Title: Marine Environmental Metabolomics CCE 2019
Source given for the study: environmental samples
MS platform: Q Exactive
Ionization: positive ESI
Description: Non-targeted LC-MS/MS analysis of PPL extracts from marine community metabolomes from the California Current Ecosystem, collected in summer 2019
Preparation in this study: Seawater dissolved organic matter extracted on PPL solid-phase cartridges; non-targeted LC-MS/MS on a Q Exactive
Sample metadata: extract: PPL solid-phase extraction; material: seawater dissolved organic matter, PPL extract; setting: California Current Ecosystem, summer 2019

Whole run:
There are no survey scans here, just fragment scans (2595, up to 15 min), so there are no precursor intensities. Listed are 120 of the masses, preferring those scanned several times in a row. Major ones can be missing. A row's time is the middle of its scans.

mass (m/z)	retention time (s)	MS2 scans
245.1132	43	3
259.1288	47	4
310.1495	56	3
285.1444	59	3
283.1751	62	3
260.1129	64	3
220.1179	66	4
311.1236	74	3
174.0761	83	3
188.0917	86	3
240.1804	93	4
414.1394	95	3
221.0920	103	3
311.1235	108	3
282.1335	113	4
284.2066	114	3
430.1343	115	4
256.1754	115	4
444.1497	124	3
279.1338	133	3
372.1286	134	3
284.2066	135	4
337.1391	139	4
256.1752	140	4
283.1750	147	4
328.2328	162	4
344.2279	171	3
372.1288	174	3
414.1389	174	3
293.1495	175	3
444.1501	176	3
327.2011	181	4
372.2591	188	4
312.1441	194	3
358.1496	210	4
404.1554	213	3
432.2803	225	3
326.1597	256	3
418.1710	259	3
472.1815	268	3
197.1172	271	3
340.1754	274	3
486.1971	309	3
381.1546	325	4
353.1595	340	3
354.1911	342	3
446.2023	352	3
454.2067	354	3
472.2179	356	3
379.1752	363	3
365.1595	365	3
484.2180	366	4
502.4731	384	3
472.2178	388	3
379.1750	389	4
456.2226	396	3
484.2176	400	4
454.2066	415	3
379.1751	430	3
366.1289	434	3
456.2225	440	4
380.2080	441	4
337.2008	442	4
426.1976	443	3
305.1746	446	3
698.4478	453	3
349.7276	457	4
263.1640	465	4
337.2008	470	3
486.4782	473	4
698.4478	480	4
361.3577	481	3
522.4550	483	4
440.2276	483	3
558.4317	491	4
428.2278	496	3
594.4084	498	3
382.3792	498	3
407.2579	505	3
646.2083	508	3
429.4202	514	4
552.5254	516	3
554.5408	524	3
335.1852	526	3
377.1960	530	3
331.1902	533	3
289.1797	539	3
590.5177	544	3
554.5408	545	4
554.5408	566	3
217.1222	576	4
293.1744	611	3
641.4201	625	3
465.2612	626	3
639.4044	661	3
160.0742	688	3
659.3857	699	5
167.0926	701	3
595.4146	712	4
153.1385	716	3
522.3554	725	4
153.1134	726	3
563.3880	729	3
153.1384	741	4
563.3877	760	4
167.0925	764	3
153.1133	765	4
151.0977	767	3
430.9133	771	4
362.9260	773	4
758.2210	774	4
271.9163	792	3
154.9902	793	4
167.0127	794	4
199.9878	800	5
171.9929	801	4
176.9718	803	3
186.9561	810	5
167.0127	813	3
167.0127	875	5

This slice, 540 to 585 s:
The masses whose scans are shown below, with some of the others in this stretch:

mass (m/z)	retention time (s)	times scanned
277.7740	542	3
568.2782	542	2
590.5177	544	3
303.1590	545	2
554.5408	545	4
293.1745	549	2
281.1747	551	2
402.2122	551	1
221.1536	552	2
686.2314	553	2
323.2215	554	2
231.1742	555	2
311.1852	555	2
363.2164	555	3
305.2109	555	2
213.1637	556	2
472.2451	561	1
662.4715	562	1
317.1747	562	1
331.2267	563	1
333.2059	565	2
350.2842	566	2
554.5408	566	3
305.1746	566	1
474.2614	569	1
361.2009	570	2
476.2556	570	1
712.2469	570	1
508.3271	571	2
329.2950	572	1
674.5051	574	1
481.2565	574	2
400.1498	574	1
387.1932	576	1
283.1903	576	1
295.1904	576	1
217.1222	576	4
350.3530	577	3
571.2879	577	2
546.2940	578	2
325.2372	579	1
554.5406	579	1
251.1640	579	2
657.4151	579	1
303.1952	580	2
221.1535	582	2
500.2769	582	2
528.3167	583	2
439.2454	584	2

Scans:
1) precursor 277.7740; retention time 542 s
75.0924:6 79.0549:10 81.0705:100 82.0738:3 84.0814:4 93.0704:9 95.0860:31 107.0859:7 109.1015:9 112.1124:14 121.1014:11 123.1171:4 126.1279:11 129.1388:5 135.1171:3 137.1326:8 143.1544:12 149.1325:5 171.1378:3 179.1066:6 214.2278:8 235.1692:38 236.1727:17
No annotation.

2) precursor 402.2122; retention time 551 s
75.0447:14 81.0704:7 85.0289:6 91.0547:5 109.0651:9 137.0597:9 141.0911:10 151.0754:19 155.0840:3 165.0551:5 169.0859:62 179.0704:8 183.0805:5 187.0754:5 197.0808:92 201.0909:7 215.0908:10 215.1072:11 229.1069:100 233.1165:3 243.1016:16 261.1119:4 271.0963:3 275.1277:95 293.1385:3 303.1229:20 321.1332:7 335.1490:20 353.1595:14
C19H32NO8+; most likely C19H28O8 as [M+NH4]+. No structure assigned. Estimated probability 0.99.
Assigned peaks:
75.0447: C3H7O2+
81.0704: C6H9+
85.0289: C4H5O2+
91.0547: C7H7+
109.0651: C7H9O+
137.0597: C8H9O2+
141.0911: C8H13O2+
151.0754: C9H11O2+
165.0551: C9H9O3+
169.0859: C9H13O3+
179.0704: C10H11O3+
183.0805: C13H11O+
187.0754: C12H11O2+
197.0808: C10H13O4+
201.0909: C13H13O2+
215.1072: C14H15O2+
229.1069: C11H17O5+ (C8H15NO3 lost)
275.1277: C16H19O4+
303.1229: C17H19O5+
321.1332: C17H21O6+
335.1490: C18H23O6+
353.1595: C18H25O7+

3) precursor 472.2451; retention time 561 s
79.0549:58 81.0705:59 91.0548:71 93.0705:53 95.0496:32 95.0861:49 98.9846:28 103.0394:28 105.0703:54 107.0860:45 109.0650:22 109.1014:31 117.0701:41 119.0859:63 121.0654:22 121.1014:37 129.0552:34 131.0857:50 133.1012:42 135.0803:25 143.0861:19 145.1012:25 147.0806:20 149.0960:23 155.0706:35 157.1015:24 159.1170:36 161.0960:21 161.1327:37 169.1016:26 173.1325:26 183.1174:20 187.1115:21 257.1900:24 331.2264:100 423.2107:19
lysophosphatidylethanolamine; LPE 18:5; C23H38NO7P; [M+H]+.
Assigned peaks:
79.0549: C6H7+
81.0705: C6H9+
91.0548: C7H7+
93.0705: C7H9+
95.0496: C6H7O+
95.0861: C7H11+
98.9846: H4O4P+
103.0394: C4H7O3+
105.0703: C8H9+
107.0860: C8H11+
109.0650: C7H9O+
109.1014: C8H13+
117.0701: C9H9+
119.0859: C9H11+
121.0654: C8H9O+
121.1014: C9H13+
129.0552: C6H9O3+
131.0857: C10H11+
133.1012: C10H13+
135.0803: C9H11O+
143.0861: C11H11+
145.1012: C11H13+
147.0806: C10H11O+
149.0960: C10H13O+
155.0706: C8H11O3+
157.1015: C12H13+
159.1170: C12H15+
161.0960: C11H13O+
161.1327: C12H17+
169.1016: C13H13+
173.1325: C13H17+
183.1174: C14H15+
187.1115: C13H15O+
257.1900: C18H25O+

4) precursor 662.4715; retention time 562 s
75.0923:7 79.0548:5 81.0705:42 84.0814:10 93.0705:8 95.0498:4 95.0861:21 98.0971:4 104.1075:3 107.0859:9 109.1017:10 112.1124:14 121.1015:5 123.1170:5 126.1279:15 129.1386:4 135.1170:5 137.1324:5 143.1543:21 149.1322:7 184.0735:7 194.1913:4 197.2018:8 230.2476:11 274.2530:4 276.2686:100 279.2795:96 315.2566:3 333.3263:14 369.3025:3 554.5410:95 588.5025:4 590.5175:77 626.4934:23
Fragments with one fitting formula: 143.1543 C8H19N2+, 137.1324 C10H17+, 135.1170 C10H15+, 126.1279 C8H16N+, 121.1015 C9H13+, 112.1124 C7H14N+, 109.1017 C8H13+, 107.0859 C8H11+, 95.0861 C7H11+, 93.0705 C7H9+, 84.0814 C5H10N+, 81.0705 C6H9+, 75.0923 C3H11N2+.

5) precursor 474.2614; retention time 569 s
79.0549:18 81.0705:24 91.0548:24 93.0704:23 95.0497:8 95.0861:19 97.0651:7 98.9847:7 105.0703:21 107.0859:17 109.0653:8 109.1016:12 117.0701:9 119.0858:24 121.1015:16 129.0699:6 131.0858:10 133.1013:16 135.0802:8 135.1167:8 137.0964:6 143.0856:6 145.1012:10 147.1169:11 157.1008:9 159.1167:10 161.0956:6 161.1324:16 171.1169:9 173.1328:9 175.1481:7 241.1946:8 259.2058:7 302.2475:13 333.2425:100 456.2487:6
Fragments are those of a lysophosphatidylethanolamine. Mass fits LPE 18:4, C23H40NO7P, as [M+H]+. The chain is known only by its carbons and double bonds.
Assigned peaks:
79.0549: C6H7+
81.0705: C6H9+
91.0548: C7H7+
93.0704: C7H9+
95.0497: C6H7O+
95.0861: C7H11+
97.0651: C6H9O+
98.9847: H4O4P+
105.0703: C8H9+
107.0859: C8H11+
109.0653: C7H9O+
109.1016: C8H13+
117.0701: C9H9+
119.0858: C9H11+
121.1015: C9H13+
129.0699: C10H9+
131.0858: C10H11+
133.1013: C10H13+
135.0802: C9H11O+
135.1167: C10H15+
137.0964: C9H13O+
143.0856: C11H11+
145.1012: C11H13+
147.1169: C11H15+
157.1008: C12H13+
159.1167: C12H15+
161.0956: C11H13O+
161.1324: C12H17+
171.1169: C13H15+
173.1328: C13H17+
175.1481: C13H19+
259.2058: C18H27O+
333.2425: C21H33O3+ (C2H8NO4P lost)

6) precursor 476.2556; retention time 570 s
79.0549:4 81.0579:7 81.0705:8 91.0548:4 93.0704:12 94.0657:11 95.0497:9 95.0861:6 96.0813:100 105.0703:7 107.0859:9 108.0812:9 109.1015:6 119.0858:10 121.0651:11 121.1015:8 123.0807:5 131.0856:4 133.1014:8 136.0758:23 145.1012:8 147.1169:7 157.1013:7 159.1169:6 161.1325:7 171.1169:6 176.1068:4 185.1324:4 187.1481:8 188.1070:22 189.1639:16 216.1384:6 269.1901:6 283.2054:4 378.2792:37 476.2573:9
Precursor loses H3PO4 to 378.2792. Fragments with one fitting formula: 171.1169 C13H15+, 161.1325 C12H17+, 159.1169 C12H15+, 157.1013 C12H13+, 147.1169 C11H15+, 145.1012 C11H13+, 136.0758 C8H10NO+, 133.1014 C10H13+, 121.1015 C9H13+, 121.0651 C8H9O+, 119.0858 C9H11+, 109.1015 C8H13+, 108.0812 C7H10N+, 107.0859 C8H11+, 105.0703 C8H9+, 96.0813 C6H10N+, 95.0861 C7H11+, 95.0497 C6H7O+, 94.0657 C6H8N+, 93.0704 C7H9+, 81.0705 C6H9+. Tentative formulas, best first: C26H39NO5P+ 0.33.

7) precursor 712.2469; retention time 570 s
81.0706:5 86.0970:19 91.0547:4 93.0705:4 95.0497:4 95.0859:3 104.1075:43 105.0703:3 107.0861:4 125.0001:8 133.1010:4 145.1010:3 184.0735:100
Fragments with one fitting formula: 104.1075 C5H14NO+, 86.0970 C5H12N+.

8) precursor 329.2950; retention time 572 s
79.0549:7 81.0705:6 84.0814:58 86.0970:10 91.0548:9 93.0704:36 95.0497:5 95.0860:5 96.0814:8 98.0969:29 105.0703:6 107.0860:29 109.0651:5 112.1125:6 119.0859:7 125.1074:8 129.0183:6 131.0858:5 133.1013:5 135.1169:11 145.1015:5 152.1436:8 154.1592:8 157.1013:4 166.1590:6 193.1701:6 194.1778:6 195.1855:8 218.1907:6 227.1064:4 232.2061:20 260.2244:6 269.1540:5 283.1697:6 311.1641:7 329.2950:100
The ion is C22H37N2+. Estimated probability 0.93.
Assigned peaks:
79.0549: C6H7+
81.0705: C6H9+
84.0814: C5H10N+
86.0970: C5H12N+
91.0548: C7H7+
93.0704: C7H9+
95.0860: C7H11+
96.0814: C6H10N+
98.0969: C6H12N+
105.0703: C8H9+
107.0860: C8H11+
112.1125: C7H14N+
119.0859: C9H11+
125.1074: C7H13N2+
131.0858: C10H11+ (C12H26N2 lost)
133.1013: C10H13+ (C12H24N2 lost)
135.1169: C10H15+ (C12H22N2 lost)
145.1015: C11H13+ (C11H24N2 lost)
152.1436: C10H18N+ (C12H19N lost)
154.1592: C10H20N+ (C12H17N lost)
157.1013: C12H13+ (C10H24N2 lost)
166.1590: C11H20N+ (C11H17N lost)
193.1701: C12H21N2+ (C10H16 lost)
195.1855: C12H23N2+ (C10H14 lost)
218.1907: C15H24N+ (C7H13N lost)
232.2061: C16H26N+ (C6H11N lost)
329.2950: precursor

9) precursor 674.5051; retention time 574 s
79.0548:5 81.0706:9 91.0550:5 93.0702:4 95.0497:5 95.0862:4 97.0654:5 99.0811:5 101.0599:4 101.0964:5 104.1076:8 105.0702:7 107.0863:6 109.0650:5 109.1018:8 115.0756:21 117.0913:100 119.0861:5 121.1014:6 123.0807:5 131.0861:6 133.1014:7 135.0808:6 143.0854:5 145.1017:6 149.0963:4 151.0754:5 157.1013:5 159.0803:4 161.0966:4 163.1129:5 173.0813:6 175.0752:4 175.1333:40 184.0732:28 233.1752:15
[M+NH4]+ of C33H68O12; probably PPG (11), CC(O)COC(C)COC(C)COC(C)COC(C)COC(C)COC(C)COC(C)COC(C)COC(C)COC(C)CO or a near isomer. Estimated probability 0.79.
Assigned peaks:
79.0548: C6H7+
81.0706: C6H9+
91.0550: C7H7+
95.0497: C6H7O+
97.0654: C6H9O+
99.0811: C6H11O+
101.0964: C6H13O+
105.0702: C8H9+
107.0863: C8H11+
109.0650: C7H9O+
109.1018: C8H13+
115.0756: C6H11O2+
117.0913: C6H13O2+
119.0861: C9H11+
121.1014: C9H13+
123.0807: C8H11O+
131.0861: C10H11+
133.1014: C10H13+
135.0808: C9H11O+
143.0854: C11H11+
145.1017: C11H13+
151.0754: C9H11O2+
157.1013: C12H13+
163.1129: C11H15O+
173.0813: C8H13O4+
175.1333: C9H19O3+
233.1752: C12H25O4+
Candidates for C33H68O12 [M+NH4]+, with the chance of each:
PPG (11), CC(O)COC(C)COC(C)COC(C)COC(C)COC(C)COC(C)COC(C)COC(C)COC(C)COC(C)CO: 41%
none of these: 59%

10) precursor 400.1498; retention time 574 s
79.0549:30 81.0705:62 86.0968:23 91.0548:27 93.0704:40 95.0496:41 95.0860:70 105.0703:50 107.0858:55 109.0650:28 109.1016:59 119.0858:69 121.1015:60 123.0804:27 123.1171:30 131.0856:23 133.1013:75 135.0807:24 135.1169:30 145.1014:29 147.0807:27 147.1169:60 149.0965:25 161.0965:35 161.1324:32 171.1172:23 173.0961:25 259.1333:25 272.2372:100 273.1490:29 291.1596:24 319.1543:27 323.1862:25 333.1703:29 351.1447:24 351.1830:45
Fragments with one fitting formula: 173.0961 C12H13O+, 171.1172 C13H15+, 149.0965 C10H13O+, 147.1169 C11H15+, 145.1014 C11H13+, 135.1169 C10H15+, 135.0807 C9H11O+, 133.1013 C10H13+, 131.0856 C10H11+, 123.1171 C9H15+, 123.0804 C8H11O+, 121.1015 C9H13+, 119.0858 C9H11+, 109.1016 C8H13+, 109.0650 C7H9O+, 107.0858 C8H11+, 105.0703 C8H9+, 95.0860 C7H11+, 95.0496 C6H7O+, 93.0704 C7H9+, 91.0548 C7H7+, 86.0968 C5H12N+, 81.0705 C6H9+, 79.0549 C6H7+.

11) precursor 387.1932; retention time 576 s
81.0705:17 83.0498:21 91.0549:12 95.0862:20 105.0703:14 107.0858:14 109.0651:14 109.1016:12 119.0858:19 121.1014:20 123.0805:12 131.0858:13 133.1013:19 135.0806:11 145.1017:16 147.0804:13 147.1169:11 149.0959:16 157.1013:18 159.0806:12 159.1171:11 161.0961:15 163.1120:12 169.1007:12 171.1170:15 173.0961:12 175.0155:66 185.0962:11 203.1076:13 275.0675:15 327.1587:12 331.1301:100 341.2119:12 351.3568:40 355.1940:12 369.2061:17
Tentative composition C21H32KO4+. This scan alone may not settle the call. Estimated probability 0.85.
Assigned peaks:
81.0705: C6H9+
83.0498: C5H7O+
91.0549: C7H7+
95.0862: C7H11+
105.0703: C8H9+
107.0858: C8H11+
109.0651: C7H9O+
109.1016: C8H13+
119.0858: C9H11+
121.1014: C9H13+
123.0805: C8H11O+
131.0858: C10H11+
133.1013: C10H13+
135.0806: C9H11O+
145.1017: C11H13+
147.0804: C10H11O+
147.1169: C11H15+
149.0959: C10H13O+
157.1013: C12H13+
159.0806: C11H11O+
159.1171: C12H15+
161.0961: C11H13O+
163.1120: C11H15O+
169.1007: C13H13+
171.1170: C13H15+
173.0961: C12H13O+
175.0155: C8H8KO2+
185.0962: C13H13O+
203.1076: C13H15O2+ (C8H17KO2 lost)

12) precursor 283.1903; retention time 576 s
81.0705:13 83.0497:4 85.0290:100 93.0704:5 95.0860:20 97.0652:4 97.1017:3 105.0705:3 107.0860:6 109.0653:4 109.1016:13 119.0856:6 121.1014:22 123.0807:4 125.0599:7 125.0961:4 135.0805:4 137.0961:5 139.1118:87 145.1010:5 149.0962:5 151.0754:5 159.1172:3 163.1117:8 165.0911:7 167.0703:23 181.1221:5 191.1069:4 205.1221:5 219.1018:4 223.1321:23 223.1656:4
Tentative composition C16H27O4+. Estimated probability 0.51.
Assigned peaks:
81.0705: C6H9+
83.0497: C5H7O+
85.0290: C4H5O2+ (C12H22O2 lost)
93.0704: C7H9+ (C9H18O4 lost)
95.0860: C7H11+ (C9H16O4 lost)
107.0860: C8H11+ (C8H16O4 lost)
109.0653: C7H9O+ (C9H18O3 lost)
109.1016: C8H13+ (C8H14O4 lost)
119.0856: C9H11+ (C7H16O4 lost)
121.1014: C9H13+ (C7H14O4 lost)
123.0807: C8H11O+ (C8H16O3 lost)
125.0599: C7H9O2+ (C9H18O2 lost)
137.0961: C9H13O+ (C7H14O3 lost)
139.1118: C9H15O+ (C7H12O3 lost)
145.1010: C11H13+
149.0962: C10H13O+ (C6H14O3 lost)
151.0754: C9H11O2+ (C7H16O2 lost)
163.1117: C11H15O+ (C5H12O3 lost)
165.0911: C10H13O2+ (C6H14O2 lost)
167.0703: C9H11O3+ (C7H16O lost)
181.1221: C11H17O2+ (C5H10O2 lost)
205.1221: C13H17O2+
Candidates for C16H26O4 [M+H]+, with the chance of each:
bis(prop-2-enyl) decanedioate, C=CCOC(=O)CCCCCCCCC(=O)OCC=C: 9%
hexadecane-2,4,13,15-tetrone, CC(=O)CC(=O)CCCCCCCCC(=O)CC(C)=O: 7%
none of these: 84%

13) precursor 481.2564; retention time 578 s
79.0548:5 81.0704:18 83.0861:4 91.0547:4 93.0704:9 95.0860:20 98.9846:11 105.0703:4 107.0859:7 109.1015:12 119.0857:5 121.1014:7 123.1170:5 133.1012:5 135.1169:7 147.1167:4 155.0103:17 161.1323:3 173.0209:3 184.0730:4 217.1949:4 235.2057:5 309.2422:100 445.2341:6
The ion is C22H42O9P+.

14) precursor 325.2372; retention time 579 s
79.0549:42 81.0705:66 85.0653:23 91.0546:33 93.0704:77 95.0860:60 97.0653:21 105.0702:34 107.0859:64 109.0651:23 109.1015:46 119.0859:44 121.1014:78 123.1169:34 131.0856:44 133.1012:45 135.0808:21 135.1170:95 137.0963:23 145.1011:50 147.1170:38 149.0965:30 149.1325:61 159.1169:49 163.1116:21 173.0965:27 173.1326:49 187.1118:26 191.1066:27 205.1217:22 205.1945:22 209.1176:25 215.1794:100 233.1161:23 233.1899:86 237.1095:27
Likely the lipid MG 16:3 (C19H32O4, [M+H]+). Estimated probability 0.85.
Assigned peaks:
79.0549: C6H7+
81.0705: C6H9+
85.0653: C5H9O+
91.0546: C7H7+
93.0704: C7H9+
95.0860: C7H11+
97.0653: C6H9O+
105.0702: C8H9+
107.0859: C8H11+
109.0651: C7H9O+
109.1015: C8H13+
119.0859: C9H11+
121.1014: C9H13+
123.1169: C9H15+
131.0856: C10H11+
133.1012: C10H13+ (C9H20O4 lost)
135.0808: C9H11O+ (C10H22O3 lost)
135.1170: C10H15+ (C9H18O4 lost)
137.0963: C9H13O+ (C10H20O3 lost)
145.1011: C11H13+
147.1170: C11H15+ (C8H18O4 lost)
149.0965: C10H13O+ (C9H20O3 lost)
149.1325: C11H17+ (C8H16O4 lost)
159.1169: C12H15+
163.1116: C11H15O+ (C8H18O3 lost)
173.0965: C12H13O+
173.1326: C13H17+
209.1176: C12H17O3+ (C7H16O lost)
215.1794: C16H23+
233.1899: C16H25O+ (C3H8O3 lost)

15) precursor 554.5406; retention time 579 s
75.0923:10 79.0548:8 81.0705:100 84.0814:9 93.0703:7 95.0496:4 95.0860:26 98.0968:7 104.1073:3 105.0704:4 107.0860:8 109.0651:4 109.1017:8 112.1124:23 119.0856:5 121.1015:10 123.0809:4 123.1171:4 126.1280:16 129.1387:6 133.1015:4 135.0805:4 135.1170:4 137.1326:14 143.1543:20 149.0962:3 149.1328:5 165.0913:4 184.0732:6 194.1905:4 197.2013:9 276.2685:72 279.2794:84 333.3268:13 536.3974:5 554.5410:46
Tentative composition C37H68N3+. Estimated probability 0.57.
Assigned peaks:
75.0923: C3H11N2+
79.0548: C6H7+
81.0705: C6H9+
84.0814: C5H10N+
93.0703: C7H9+
95.0860: C7H11+
98.0968: C6H12N+
107.0860: C8H11+
109.1017: C8H13+
112.1124: C7H14N+
119.0856: C9H11+
121.1015: C9H13+
126.1280: C8H16N+
129.1387: C7H17N2+
133.1015: C10H13+
137.1326: C10H17+
143.1543: C8H19N2+
149.1328: C11H17+
197.2013: C12H25N2+
276.2685: C19H34N+
279.2794: C18H35N2+
333.3268: C22H41N2+
554.5410: precursor

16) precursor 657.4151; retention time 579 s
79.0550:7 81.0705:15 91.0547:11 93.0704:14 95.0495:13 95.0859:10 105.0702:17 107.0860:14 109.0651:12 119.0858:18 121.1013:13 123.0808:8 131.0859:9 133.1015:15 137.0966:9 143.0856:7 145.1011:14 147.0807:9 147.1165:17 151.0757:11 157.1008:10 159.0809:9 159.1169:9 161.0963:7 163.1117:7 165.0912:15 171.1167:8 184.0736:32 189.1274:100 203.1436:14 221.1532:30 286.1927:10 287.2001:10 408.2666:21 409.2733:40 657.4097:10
Fragments with one fitting formula: 159.1169 C12H15+, 151.0757 C9H11O2+, 143.0856 C11H11+, 137.0966 C9H13O+, 133.1015 C10H13+, 131.0859 C10H11+, 123.0808 C8H11O+, 121.1013 C9H13+, 119.0858 C9H11+, 109.0651 C7H9O+, 107.0860 C8H11+, 105.0702 C8H9+, 95.0859 C7H11+, 95.0495 C6H7O+, 93.0704 C7H9+, 91.0547 C7H7+, 81.0705 C6H9+.

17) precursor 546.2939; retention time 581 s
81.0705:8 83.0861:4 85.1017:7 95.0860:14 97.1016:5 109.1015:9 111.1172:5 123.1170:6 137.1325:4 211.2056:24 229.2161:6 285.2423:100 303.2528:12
A weak lead: SQMG 14:0, C23H44O11S, [M+NH4]+. Estimated probability 0.67.
Assigned peaks:
81.0705: C6H9+
85.1017: C6H13+
95.0860: C7H11+
97.1016: C7H13+
109.1015: C8H13+
111.1172: C8H15+
123.1170: C9H15+
211.2056: C14H27O+
229.2161: C14H29O2+
285.2423: C17H33O3+
303.2528: C17H35O4+

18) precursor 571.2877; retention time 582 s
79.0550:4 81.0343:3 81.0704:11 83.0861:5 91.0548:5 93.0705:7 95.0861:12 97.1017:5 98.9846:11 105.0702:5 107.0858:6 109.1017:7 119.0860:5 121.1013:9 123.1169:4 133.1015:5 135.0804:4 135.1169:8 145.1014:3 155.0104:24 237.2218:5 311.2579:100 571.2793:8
A weak lead: LPI 16:1, C25H47O12P, [M+H]+. Estimated probability 0.61.
Assigned peaks:
79.0550: C6H7+
81.0704: C6H9+
83.0861: C6H11+
91.0548: C7H7+
93.0705: C7H9+
95.0861: C7H11+
97.1017: C7H13+
98.9846: H4O4P+
105.0702: C8H9+
107.0858: C8H11+
109.1017: C8H13+
119.0860: C9H11+
121.1013: C9H13+
123.1169: C9H15+
133.1015: C10H13+
135.0804: C9H11O+
135.1169: C10H15+
155.0104: C3H8O5P+
237.2218: C16H29O+
311.2579: C19H35O3+

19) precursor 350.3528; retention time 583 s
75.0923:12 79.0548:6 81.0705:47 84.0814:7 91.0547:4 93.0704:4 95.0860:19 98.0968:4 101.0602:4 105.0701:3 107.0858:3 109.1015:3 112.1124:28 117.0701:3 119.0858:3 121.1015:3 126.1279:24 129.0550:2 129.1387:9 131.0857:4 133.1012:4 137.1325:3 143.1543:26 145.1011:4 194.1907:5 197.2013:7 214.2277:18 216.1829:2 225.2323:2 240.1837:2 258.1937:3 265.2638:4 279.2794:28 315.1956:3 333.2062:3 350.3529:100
Tentatively CC(C)=CCCC(C)=CCCC(C)=CCNCCCNCCCCN or a related isomer (C22H43N3, [M+H]+). Estimated probability 0.52. Class: Organonitrogen compounds.
Assigned peaks:
75.0923: C3H11N2+
79.0548: C6H7+
81.0705: C6H9+
84.0814: C5H10N+
91.0547: C7H7+
93.0704: C7H9+
95.0860: C7H11+
98.0968: C6H12N+
105.0701: C8H9+
107.0858: C8H11+
109.1015: C8H13+
112.1124: C7H14N+
117.0701: C9H9+
119.0858: C9H11+
121.1015: C9H13+
126.1279: C8H16N+
129.1387: C7H17N2+
131.0857: C10H11+
133.1012: C10H13+
137.1325: C10H17+
143.1543: C8H19N2+
145.1011: C11H13+
194.1907: C13H24N+ (C9H20N2 lost)
197.2013: C12H25N2+ (C10H19N lost)
214.2277: C12H28N3+ (C10H16 lost)
225.2323: C14H29N2+ (C8H15N lost)
265.2638: C17H33N2+ (C5H11N lost)
279.2794: C18H35N2+ (C4H9N lost)
350.3529: precursor

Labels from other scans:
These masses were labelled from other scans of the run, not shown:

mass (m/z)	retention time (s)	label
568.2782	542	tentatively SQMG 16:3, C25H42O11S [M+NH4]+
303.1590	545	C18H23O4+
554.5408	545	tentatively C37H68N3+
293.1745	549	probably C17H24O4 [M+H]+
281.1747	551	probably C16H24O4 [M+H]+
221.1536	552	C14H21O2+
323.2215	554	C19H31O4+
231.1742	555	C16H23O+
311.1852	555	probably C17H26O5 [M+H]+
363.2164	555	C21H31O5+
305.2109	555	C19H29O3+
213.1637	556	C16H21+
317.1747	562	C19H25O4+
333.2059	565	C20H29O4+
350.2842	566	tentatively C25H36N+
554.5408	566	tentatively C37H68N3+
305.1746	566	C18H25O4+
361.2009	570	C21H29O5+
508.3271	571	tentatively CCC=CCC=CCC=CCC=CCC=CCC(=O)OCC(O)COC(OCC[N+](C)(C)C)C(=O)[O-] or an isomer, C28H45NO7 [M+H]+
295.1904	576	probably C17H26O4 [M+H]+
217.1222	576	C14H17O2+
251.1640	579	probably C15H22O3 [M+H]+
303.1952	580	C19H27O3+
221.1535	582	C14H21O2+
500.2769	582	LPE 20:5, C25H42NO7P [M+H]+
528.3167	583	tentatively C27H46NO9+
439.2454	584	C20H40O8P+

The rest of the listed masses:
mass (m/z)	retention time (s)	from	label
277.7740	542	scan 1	unassigned
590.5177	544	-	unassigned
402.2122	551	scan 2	probably C19H28O8 [M+NH4]+
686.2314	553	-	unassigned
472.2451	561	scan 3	LPE 18:5, C23H38NO7P [M+H]+
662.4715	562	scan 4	unassigned
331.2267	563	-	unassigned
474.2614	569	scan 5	LPE 18:4, C23H40NO7P [M+H]+
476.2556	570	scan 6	unassigned
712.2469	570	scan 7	unassigned
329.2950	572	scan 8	C22H37N2+
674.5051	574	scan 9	likely PPG (11) or an isomer, C33H68O12 [M+NH4]+, usually a lab contaminant
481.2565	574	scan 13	probably C22H42O9P+
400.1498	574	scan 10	unassigned
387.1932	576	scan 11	tentatively C21H32KO4+
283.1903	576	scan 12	tentatively C16H27O4+
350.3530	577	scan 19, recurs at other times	tentatively CC(C)=CCCC(C)=CCCC(C)=CCNCCCNCCCCN or an isomer, C22H43N3 [M+H]+ (perhaps background, or a peak's tail)
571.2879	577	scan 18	tentatively LPI 16:1, C25H47O12P [M+H]+
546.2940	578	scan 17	tentatively SQMG 14:0, C23H44O11S [M+NH4]+
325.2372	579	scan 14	likely MG 16:3, C19H32O4 [M+H]+
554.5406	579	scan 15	tentatively C37H68N3+
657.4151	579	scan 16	unassigned